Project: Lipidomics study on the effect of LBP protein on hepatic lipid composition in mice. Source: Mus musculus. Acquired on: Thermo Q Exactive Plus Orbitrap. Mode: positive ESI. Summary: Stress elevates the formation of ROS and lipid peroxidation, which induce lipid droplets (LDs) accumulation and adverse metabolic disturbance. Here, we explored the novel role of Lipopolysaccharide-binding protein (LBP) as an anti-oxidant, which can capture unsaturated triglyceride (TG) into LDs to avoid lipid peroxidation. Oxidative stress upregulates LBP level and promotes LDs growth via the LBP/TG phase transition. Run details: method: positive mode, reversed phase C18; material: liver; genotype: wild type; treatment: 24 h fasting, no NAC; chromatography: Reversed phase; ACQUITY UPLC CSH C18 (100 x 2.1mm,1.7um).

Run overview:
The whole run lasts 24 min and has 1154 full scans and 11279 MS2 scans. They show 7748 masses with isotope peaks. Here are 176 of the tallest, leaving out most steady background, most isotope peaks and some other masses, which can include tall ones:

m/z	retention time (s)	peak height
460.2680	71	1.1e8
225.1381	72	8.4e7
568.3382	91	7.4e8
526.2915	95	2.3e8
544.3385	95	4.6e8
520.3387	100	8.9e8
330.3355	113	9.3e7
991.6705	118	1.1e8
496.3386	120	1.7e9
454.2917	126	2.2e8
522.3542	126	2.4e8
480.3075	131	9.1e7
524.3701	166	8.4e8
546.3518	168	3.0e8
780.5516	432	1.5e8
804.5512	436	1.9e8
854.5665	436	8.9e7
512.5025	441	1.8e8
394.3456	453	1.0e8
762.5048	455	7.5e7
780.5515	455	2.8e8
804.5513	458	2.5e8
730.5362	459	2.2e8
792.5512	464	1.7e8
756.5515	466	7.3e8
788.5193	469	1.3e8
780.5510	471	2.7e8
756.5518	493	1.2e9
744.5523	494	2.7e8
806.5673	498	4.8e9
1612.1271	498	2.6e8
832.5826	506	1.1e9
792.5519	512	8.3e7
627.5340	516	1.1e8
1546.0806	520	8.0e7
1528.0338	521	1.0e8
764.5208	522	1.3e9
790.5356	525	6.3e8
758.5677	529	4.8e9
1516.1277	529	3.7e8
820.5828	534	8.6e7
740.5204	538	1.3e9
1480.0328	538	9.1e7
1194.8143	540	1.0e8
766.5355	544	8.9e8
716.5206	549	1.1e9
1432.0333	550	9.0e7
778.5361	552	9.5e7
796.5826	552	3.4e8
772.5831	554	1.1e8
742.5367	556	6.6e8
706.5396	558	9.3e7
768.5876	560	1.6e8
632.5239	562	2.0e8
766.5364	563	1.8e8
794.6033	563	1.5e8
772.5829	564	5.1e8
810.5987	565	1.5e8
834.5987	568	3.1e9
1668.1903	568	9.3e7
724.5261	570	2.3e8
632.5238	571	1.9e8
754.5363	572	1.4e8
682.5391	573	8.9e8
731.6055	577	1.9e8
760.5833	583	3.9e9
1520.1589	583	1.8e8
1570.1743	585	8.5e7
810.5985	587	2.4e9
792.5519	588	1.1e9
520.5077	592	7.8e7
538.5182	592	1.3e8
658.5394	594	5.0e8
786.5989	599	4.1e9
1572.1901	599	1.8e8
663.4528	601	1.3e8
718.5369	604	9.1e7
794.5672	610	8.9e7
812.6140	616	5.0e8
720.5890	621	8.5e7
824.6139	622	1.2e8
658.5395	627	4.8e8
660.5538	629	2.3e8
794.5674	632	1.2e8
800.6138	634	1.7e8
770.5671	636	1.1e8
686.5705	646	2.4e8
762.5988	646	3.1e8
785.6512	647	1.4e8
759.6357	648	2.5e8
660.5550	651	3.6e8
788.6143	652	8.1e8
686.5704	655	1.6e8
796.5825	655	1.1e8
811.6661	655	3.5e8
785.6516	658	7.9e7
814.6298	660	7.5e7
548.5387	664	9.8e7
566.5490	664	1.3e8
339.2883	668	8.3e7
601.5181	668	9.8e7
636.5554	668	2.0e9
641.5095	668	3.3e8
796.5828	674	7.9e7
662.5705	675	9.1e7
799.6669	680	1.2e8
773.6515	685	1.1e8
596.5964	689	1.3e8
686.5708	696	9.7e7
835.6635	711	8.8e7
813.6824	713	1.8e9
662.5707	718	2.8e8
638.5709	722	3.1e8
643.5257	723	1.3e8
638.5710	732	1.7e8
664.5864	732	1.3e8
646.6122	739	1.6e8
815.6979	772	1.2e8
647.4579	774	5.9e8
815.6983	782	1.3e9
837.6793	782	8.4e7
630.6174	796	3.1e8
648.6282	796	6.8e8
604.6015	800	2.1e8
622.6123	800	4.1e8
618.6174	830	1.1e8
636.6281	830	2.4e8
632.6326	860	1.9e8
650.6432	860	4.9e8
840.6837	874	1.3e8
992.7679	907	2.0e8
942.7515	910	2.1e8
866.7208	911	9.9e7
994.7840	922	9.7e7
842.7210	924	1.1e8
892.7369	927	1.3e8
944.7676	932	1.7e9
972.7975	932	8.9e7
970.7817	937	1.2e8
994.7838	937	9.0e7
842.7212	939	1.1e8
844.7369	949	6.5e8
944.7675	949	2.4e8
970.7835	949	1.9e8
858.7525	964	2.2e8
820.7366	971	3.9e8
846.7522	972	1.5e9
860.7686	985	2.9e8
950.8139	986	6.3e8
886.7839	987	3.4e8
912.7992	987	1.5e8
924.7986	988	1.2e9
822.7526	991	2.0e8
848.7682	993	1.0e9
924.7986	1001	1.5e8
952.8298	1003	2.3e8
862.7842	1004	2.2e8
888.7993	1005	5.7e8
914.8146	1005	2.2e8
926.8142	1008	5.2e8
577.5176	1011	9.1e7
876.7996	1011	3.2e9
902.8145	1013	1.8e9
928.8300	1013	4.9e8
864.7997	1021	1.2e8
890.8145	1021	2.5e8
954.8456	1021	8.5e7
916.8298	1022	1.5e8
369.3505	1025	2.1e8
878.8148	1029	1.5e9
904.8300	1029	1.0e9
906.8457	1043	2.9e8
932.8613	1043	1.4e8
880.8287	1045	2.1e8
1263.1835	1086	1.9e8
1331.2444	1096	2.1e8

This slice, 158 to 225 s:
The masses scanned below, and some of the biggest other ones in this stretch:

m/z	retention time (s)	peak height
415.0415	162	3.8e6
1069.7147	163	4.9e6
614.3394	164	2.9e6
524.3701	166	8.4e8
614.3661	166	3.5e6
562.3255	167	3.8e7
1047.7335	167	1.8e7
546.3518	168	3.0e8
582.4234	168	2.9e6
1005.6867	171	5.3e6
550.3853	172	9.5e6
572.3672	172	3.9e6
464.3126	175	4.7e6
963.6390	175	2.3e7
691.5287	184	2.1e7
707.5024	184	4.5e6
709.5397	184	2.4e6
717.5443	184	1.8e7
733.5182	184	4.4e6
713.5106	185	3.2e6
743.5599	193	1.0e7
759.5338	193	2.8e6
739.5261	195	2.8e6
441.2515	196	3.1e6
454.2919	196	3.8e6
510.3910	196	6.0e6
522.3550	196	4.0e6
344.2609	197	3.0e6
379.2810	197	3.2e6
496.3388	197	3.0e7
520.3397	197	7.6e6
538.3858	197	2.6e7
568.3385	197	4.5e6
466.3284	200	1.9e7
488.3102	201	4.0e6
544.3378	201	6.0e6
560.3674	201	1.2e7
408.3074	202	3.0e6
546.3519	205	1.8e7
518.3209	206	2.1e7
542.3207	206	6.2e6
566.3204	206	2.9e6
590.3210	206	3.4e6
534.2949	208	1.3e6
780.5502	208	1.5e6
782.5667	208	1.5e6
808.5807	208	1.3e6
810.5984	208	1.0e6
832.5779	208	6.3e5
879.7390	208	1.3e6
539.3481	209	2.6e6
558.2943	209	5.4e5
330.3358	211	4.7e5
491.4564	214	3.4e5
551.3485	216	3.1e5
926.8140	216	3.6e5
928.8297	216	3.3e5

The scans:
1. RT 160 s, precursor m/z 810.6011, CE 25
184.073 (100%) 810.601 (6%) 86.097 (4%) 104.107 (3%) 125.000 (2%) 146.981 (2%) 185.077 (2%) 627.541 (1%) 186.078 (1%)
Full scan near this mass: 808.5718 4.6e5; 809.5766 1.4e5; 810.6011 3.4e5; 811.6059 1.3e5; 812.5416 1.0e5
[M+H]+ of PC 38:4, C46H84NO8P (rule-based lipid annotation). Only the total of carbons and double bonds is known.
Peaks:
  m/z 810.601 C46H85NO8P+ (precursor)
  m/z 184.073 C5H15NO4P+
  m/z 86.097 C5H12N+

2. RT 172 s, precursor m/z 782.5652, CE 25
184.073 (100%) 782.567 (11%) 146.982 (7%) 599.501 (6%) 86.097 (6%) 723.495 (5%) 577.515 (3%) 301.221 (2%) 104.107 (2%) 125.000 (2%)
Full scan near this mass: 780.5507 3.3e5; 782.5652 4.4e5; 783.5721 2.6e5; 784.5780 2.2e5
Tentative composition C42H82NNaO8P+. (p = 0.64). Likely class: Glycerophospholipids.
Peaks:
  m/z 782.567 C42H82NNaO8P+ (precursor)
  m/z 723.495 C39H73NaO8P+ (loss of C3H9N)
  m/z 599.501 C37H68NaO4+ (loss of C5H14NO4P)
  m/z 146.982 C2H5NaO4P+
  m/z 86.097 C5H12N+

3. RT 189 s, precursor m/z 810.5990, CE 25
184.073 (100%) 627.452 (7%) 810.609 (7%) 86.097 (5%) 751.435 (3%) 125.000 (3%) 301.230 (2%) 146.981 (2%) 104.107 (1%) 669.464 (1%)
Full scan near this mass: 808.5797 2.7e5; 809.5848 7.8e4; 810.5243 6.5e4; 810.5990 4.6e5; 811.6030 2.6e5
Level 3: PC 38:4 | C46H84NO8P | [M+H]+. Only the total of carbons and double bonds is known.
Peaks:
  m/z 810.609 C46H85NO8P+ (precursor)
  m/z 184.073 C5H15NO4P+
  m/z 86.097 C5H12N+

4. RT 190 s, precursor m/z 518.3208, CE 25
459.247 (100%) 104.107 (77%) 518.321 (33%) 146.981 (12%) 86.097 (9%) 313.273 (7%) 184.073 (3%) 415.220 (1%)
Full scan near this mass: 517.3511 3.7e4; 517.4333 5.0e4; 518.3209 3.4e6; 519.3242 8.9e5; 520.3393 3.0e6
[M+Na]+ of LPC 16:0, C24H50NO7P; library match, given at the level the spectrum supports. Branching and the place of the chain on the backbone are not determined. Belongs to lysophosphatidylcholine.
Peaks:
  m/z 518.321 C24H50NNaO7P+ (precursor)
  m/z 459.247 C21H41NaO7P+ (loss of C3H9N)
  m/z 146.981 C2H5NaO4P+
  m/z 104.107 C5H14NO+
  m/z 86.097 C5H12N+

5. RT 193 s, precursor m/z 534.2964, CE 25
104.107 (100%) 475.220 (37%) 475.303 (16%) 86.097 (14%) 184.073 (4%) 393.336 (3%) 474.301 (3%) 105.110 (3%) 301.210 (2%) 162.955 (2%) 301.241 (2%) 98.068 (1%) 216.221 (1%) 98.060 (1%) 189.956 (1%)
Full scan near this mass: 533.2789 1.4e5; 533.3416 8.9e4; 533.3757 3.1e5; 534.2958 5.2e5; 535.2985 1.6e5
Elutes with scan 4, and together they fit one molecule, C24H50NO7P, as [M+Na]+ there and [M+K]+ here. Probably LPC 16:0, C24H50NO7P, as [M+K]+. (p = 0.80).
Peaks:
  m/z 104.107 C5H14NO+
  m/z 86.097 C5H12N+

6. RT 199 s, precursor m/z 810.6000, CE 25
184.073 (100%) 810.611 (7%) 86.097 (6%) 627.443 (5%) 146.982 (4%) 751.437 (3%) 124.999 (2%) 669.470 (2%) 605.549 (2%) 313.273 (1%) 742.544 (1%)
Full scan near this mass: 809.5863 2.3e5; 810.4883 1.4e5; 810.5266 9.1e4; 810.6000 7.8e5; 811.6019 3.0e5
C46H85NO8P+; most likely C46H84NO8P as [M+H]+. No structure assigned. (p = 0.91). Likely class: Glycerophospholipids.
Peaks:
  m/z 810.611 C46H85NO8P+ (precursor)
  m/z 184.073 C5H15NO4P+
  m/z 86.097 C5H12N+

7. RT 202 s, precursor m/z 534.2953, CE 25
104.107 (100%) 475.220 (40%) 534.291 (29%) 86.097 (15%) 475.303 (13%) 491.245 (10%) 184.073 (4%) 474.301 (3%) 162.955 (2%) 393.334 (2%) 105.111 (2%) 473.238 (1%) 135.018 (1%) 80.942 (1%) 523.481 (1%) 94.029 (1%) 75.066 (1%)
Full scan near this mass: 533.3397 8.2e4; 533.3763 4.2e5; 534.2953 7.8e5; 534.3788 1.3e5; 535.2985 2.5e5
This mass peaks at the same time as that of scan 4, and the two masses fit one molecule, C24H50NO7P, as [M+Na]+ there and [M+K]+ here. Probably LPC 16:0, C24H50NO7P, as [M+K]+. (p = 0.80).
Peaks:
  m/z 534.291 C24H50KNO7P+ (precursor)
  m/z 104.107 C5H14NO+
  m/z 86.097 C5H12N+

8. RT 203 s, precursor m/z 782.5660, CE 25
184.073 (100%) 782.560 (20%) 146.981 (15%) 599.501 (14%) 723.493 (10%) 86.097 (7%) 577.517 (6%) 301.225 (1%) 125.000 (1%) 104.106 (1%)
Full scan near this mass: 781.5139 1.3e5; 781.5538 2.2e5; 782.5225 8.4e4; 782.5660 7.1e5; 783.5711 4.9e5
Composition C42H82NNaO8P+; not identified further. (p = 0.97). Likely class: Glycerophospholipids.
Peaks:
  m/z 782.560 C42H82NNaO8P+ (precursor)
  m/z 723.493 C39H73NaO8P+ (loss of C3H9N)
  m/z 599.501 C37H68NaO4+ (loss of C5H14NO4P)
  m/z 577.517 C35H70NaO4+
  m/z 146.981 C2H5NaO4P+
  m/z 86.097 C5H12N+

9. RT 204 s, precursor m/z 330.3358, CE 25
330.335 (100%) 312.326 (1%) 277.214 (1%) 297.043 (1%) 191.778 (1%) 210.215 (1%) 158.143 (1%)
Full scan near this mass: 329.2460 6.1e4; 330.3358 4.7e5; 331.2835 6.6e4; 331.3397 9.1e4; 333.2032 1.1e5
Composition C20H44NO2+; not identified further.

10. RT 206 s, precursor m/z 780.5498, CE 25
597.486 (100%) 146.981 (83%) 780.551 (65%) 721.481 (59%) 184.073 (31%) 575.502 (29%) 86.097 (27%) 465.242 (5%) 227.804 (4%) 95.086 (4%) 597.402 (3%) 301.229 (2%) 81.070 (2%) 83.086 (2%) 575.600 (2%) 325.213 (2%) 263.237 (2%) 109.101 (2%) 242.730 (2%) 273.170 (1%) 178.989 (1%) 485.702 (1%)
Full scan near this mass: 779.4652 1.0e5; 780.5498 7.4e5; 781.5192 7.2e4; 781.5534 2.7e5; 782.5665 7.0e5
C42H80NNaO8P+; most likely C42H80NO8P as [M+Na]+. No structure assigned. (p = 0.99).
Peaks:
  m/z 780.551 C42H80NNaO8P+ (precursor)
  m/z 721.481 C39H71NaO8P+ (loss of C3H9N)
  m/z 146.981 C2H5NaO4P+
  m/z 86.097 C5H12N+

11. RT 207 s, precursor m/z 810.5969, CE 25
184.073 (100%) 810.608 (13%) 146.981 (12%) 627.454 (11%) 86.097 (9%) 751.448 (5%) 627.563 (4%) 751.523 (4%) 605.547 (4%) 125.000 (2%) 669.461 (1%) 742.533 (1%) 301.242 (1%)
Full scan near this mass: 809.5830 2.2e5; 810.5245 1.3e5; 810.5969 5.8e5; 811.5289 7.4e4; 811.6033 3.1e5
C46H85NO8P+; most likely C46H84NO8P as [M+H]+. No structure assigned. (p = 0.89).
Peaks:
  m/z 810.608 C46H85NO8P+ (precursor)
  m/z 184.073 C5H15NO4P+
  m/z 86.097 C5H12N+

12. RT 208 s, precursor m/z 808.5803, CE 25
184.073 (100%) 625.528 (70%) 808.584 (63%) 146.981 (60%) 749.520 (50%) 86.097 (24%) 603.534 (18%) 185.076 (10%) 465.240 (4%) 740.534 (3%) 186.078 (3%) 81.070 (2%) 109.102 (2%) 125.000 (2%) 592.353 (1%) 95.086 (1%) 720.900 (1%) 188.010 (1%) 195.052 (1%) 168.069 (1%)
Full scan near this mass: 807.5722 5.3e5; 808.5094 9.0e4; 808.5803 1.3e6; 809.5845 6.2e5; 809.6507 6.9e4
Composition C44H84NNaO8P+; not identified further. (p = 0.98). Likely class: Glycerophospholipids. Another ion of the same compound would help confirm this.
Peaks:
  m/z 808.584 C44H84NNaO8P+ (precursor)
  m/z 146.981 C2H5NaO4P+
  m/z 86.097 C5H12N+

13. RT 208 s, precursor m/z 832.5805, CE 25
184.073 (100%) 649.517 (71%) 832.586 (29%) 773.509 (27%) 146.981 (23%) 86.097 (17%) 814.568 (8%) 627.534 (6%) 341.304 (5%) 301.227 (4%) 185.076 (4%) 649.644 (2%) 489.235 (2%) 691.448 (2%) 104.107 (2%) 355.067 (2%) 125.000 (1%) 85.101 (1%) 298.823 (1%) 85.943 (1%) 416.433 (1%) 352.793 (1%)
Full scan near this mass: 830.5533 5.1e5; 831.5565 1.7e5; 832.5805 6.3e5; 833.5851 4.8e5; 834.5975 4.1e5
This mass peaks at the same time as that of scan 1, and the two masses fit one molecule, C46H84NO8P, as [M+H]+ there and [M+Na]+ here. So this ion is probably C46H84NNaO8P+.
Peaks:
  m/z 832.586 C46H84NNaO8P+ (precursor)
  m/z 773.509 C43H75NaO8P+ (loss of C3H9N)
  m/z 146.981 C2H5NaO4P+
  m/z 86.097 C5H12N+

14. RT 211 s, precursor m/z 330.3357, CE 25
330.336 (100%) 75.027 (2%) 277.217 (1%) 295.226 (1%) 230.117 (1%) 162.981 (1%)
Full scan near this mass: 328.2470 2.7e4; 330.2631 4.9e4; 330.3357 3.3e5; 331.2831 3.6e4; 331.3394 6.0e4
Tentative composition C20H44NO2+.

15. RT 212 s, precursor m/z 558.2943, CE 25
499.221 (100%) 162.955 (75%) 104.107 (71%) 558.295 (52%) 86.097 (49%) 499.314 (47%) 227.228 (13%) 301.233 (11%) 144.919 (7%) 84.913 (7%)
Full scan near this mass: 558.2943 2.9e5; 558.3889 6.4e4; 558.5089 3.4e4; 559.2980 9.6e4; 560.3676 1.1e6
Probably LPC 18:2, C26H50NO7P, as [M+K]+. (p = 0.78).
Peaks:
  m/z 558.295 C26H50KNO7P+ (precursor)
  m/z 499.221 C23H41KO7P+ (loss of C3H9N)
  m/z 162.955 C2H5KO4P+
  m/z 104.107 C5H14NO+
  m/z 86.097 C5H12N+

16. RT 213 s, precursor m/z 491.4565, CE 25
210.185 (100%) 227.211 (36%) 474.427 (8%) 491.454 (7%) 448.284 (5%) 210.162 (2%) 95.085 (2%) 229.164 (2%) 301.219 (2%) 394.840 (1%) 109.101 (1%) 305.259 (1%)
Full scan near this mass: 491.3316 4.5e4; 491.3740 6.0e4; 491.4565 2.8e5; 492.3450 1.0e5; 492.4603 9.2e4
C31H59N2O2+; most likely C31H58N2O2 as [M+H]+. No structure assigned. (p = 0.74).
Peaks:
  m/z 491.454 C31H59N2O2+ (precursor)
  m/z 227.211 C13H27N2O+
  m/z 210.185 C13H24NO+

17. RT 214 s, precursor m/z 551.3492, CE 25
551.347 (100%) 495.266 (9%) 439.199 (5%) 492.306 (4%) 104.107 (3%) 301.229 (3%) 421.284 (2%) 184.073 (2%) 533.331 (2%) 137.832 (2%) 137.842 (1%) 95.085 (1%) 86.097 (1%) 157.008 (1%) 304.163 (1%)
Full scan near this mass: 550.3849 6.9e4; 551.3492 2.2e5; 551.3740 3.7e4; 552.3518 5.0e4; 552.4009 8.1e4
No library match. No formula scored well. By mass alone: 104.107 C5H14NO+, 95.085 C7H11+, 86.097 C5H12N+. Commonly read as 104.107 (choline), though other structures fit.

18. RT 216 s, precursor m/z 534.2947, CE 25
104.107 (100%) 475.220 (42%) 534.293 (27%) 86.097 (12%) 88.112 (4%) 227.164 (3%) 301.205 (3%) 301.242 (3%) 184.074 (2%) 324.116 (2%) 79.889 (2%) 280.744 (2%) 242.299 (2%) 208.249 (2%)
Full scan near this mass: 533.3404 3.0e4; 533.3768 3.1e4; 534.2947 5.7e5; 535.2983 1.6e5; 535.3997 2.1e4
This mass peaks at the same time as that of scan 4, and the two masses fit one molecule, C24H50NO7P, as [M+Na]+ there and [M+K]+ here. Probably LPC 16:0, C24H50NO7P, as [M+K]+. (p = 0.81).
Peaks:
  m/z 534.293 C24H50KNO7P+ (precursor)
  m/z 104.107 C5H14NO+
  m/z 88.112 C5H14N+
  m/z 86.097 C5H12N+

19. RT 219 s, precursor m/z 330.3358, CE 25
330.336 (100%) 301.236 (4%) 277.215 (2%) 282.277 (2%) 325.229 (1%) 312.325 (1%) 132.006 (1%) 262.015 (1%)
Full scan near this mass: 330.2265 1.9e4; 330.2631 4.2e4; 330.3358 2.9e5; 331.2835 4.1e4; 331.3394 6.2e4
Tentative composition C20H44NO2+.

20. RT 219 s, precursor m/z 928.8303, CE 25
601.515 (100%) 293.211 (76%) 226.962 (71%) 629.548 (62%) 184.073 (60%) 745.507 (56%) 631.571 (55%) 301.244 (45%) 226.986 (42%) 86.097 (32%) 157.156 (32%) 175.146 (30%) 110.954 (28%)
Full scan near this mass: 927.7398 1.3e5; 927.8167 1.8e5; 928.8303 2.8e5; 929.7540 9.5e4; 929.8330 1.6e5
The ion is best explained as C59H110NO6+.
Peaks:
  m/z 629.548 C41H73O4+
  m/z 293.211 C18H29O3+
  m/z 86.097 C5H12N+

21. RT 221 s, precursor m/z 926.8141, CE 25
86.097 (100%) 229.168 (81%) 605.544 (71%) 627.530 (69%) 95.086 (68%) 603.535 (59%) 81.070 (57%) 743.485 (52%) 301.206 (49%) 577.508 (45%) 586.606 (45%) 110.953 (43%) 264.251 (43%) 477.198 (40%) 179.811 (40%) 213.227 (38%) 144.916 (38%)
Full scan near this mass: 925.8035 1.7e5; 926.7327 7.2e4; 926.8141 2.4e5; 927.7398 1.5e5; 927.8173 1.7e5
Composition C59H108NO6+; not identified further.

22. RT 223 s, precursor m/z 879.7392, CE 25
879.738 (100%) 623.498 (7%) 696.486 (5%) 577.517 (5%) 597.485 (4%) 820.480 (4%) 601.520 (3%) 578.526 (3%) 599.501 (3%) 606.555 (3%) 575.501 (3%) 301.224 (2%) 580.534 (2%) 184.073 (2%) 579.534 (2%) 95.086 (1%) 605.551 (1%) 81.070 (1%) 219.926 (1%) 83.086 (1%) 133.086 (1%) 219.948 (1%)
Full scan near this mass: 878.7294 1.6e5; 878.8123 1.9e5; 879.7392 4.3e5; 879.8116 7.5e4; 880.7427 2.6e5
Composition C55H100NaO6+; not identified further. (p = 0.95).
Peaks:
  m/z 879.738 C55H100NaO6+ (precursor)
  m/z 599.501 C37H68NaO4+
  m/z 597.485 C37H66NaO4+
  m/z 577.517 C35H70NaO4+
  m/z 575.501 C35H68NaO4+
  m/z 95.086 C7H11+
  m/z 83.086 C6H11+
  m/z 81.070 C6H9+

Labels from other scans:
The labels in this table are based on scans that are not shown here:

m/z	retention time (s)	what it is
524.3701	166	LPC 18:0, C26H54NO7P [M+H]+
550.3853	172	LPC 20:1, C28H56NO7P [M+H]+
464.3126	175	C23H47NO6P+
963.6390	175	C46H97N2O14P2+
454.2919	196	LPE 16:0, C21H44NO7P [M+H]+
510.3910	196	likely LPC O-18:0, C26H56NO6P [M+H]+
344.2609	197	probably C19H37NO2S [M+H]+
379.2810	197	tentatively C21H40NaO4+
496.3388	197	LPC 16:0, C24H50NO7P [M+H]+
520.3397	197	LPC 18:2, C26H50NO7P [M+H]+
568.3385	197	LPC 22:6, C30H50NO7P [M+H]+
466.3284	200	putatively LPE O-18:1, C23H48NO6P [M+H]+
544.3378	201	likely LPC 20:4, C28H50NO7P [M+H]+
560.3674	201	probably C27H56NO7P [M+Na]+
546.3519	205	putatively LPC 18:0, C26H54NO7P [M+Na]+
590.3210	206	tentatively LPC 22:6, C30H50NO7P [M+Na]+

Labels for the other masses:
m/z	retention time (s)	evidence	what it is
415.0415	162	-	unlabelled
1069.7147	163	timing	probably [2M+Na]+ of the molecule that gives 524.3701 (LPC 18:0)
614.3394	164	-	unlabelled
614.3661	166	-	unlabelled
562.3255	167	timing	probably [M+K]+ of the molecule that gives 524.3701 (LPC 18:0)
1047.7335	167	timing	probably [2M+H]+ of the molecule that gives 524.3701 (LPC 18:0)
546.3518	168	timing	probably [M+Na]+ of the molecule that gives 524.3701 (LPC 18:0)
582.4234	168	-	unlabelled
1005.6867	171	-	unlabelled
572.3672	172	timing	probably [M+Na]+ of the molecule that gives 550.3853 (LPC 20:1)
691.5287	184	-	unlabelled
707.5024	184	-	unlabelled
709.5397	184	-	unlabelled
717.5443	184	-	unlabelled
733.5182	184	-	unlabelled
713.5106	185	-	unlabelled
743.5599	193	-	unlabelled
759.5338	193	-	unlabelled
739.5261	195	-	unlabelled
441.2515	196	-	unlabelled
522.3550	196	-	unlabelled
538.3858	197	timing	probably [M+H]+ of the molecule that gives 560.3674 (C27H56NO7P)
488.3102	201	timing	probably [M+Na]+ of the molecule that gives 466.3284 (putatively LPE O-18:1)
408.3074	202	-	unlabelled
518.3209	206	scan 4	putatively LPC 16:0, C24H50NO7P [M+Na]+
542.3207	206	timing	probably [M+Na]+ of the molecule that gives 558.2943 (likely LPC 18:2)
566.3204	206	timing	probably [M+Na]+ of the molecule that gives 544.3378 (likely LPC 20:4)
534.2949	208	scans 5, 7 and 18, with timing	probably [M+K]+ of the molecule that gives 518.3209 (putatively LPC 16:0)
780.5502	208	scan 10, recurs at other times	probably C42H80NO8P [M+Na]+ (perhaps background, or a peak's tail)
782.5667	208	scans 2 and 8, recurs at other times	tentatively C42H82NNaO8P+ (perhaps background, or a peak's tail)
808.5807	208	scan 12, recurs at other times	probably C44H84NNaO8P+ (perhaps background, or a peak's tail)
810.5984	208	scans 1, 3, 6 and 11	PC 38:4, C46H84NO8P [M+H]+
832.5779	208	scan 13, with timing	probably [M+Na]+ of the molecule that gives 810.5984 (PC 38:4)
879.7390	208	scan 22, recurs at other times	C55H100NaO6+ (perhaps background, or a peak's tail)
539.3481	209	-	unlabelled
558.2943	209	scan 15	likely LPC 18:2, C26H50NO7P [M+K]+
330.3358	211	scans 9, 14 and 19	probably C20H44NO2+
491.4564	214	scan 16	probably C31H58N2O2 [M+H]+
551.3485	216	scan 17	unlabelled
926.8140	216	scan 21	probably C59H108NO6+
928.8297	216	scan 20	C59H110NO6+

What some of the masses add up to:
- At 166 s, 5 masses probably come from one molecule, LPC 18:0 (C26H54NO7P): 524.3701 [M+H]+, 546.3518 [M+Na]+, 562.3255 [M+K]+, 1047.7335 [2M+H]+ and 1069.7147 [2M+Na]+.
- At 172 s, 2 masses probably come from one molecule, LPC 20:1 (C28H56NO7P): 550.3853 [M+H]+ and 572.3672 [M+Na]+.
- At 200 s, 2 masses probably come from one molecule, putatively LPE O-18:1 (C23H48NO6P): 466.3284 [M+H]+ and 488.3102 [M+Na]+.
- At 201 s, 2 masses probably come from one molecule, likely LPC 20:4 (C28H50NO7P): 544.3378 [M+H]+ and 566.3204 [M+Na]+.
- At 201 s, 2 masses probably come from one molecule, C27H56NO7P: 560.3674 [M+Na]+ and 538.3858 [M+H]+.
- At 206 s, 2 masses probably come from one molecule, putatively LPC 16:0 (C24H50NO7P): 518.3209 [M+Na]+ and 534.2949 [M+K]+.
- At 208 s, 2 masses probably come from one molecule, PC 38:4 (C46H84NO8P): 810.5984 [M+H]+ and 832.5779 [M+Na]+.
- At 209 s, 2 masses probably come from one molecule, likely LPC 18:2 (C26H50NO7P): 558.2943 [M+K]+ and 542.3207 [M+Na]+.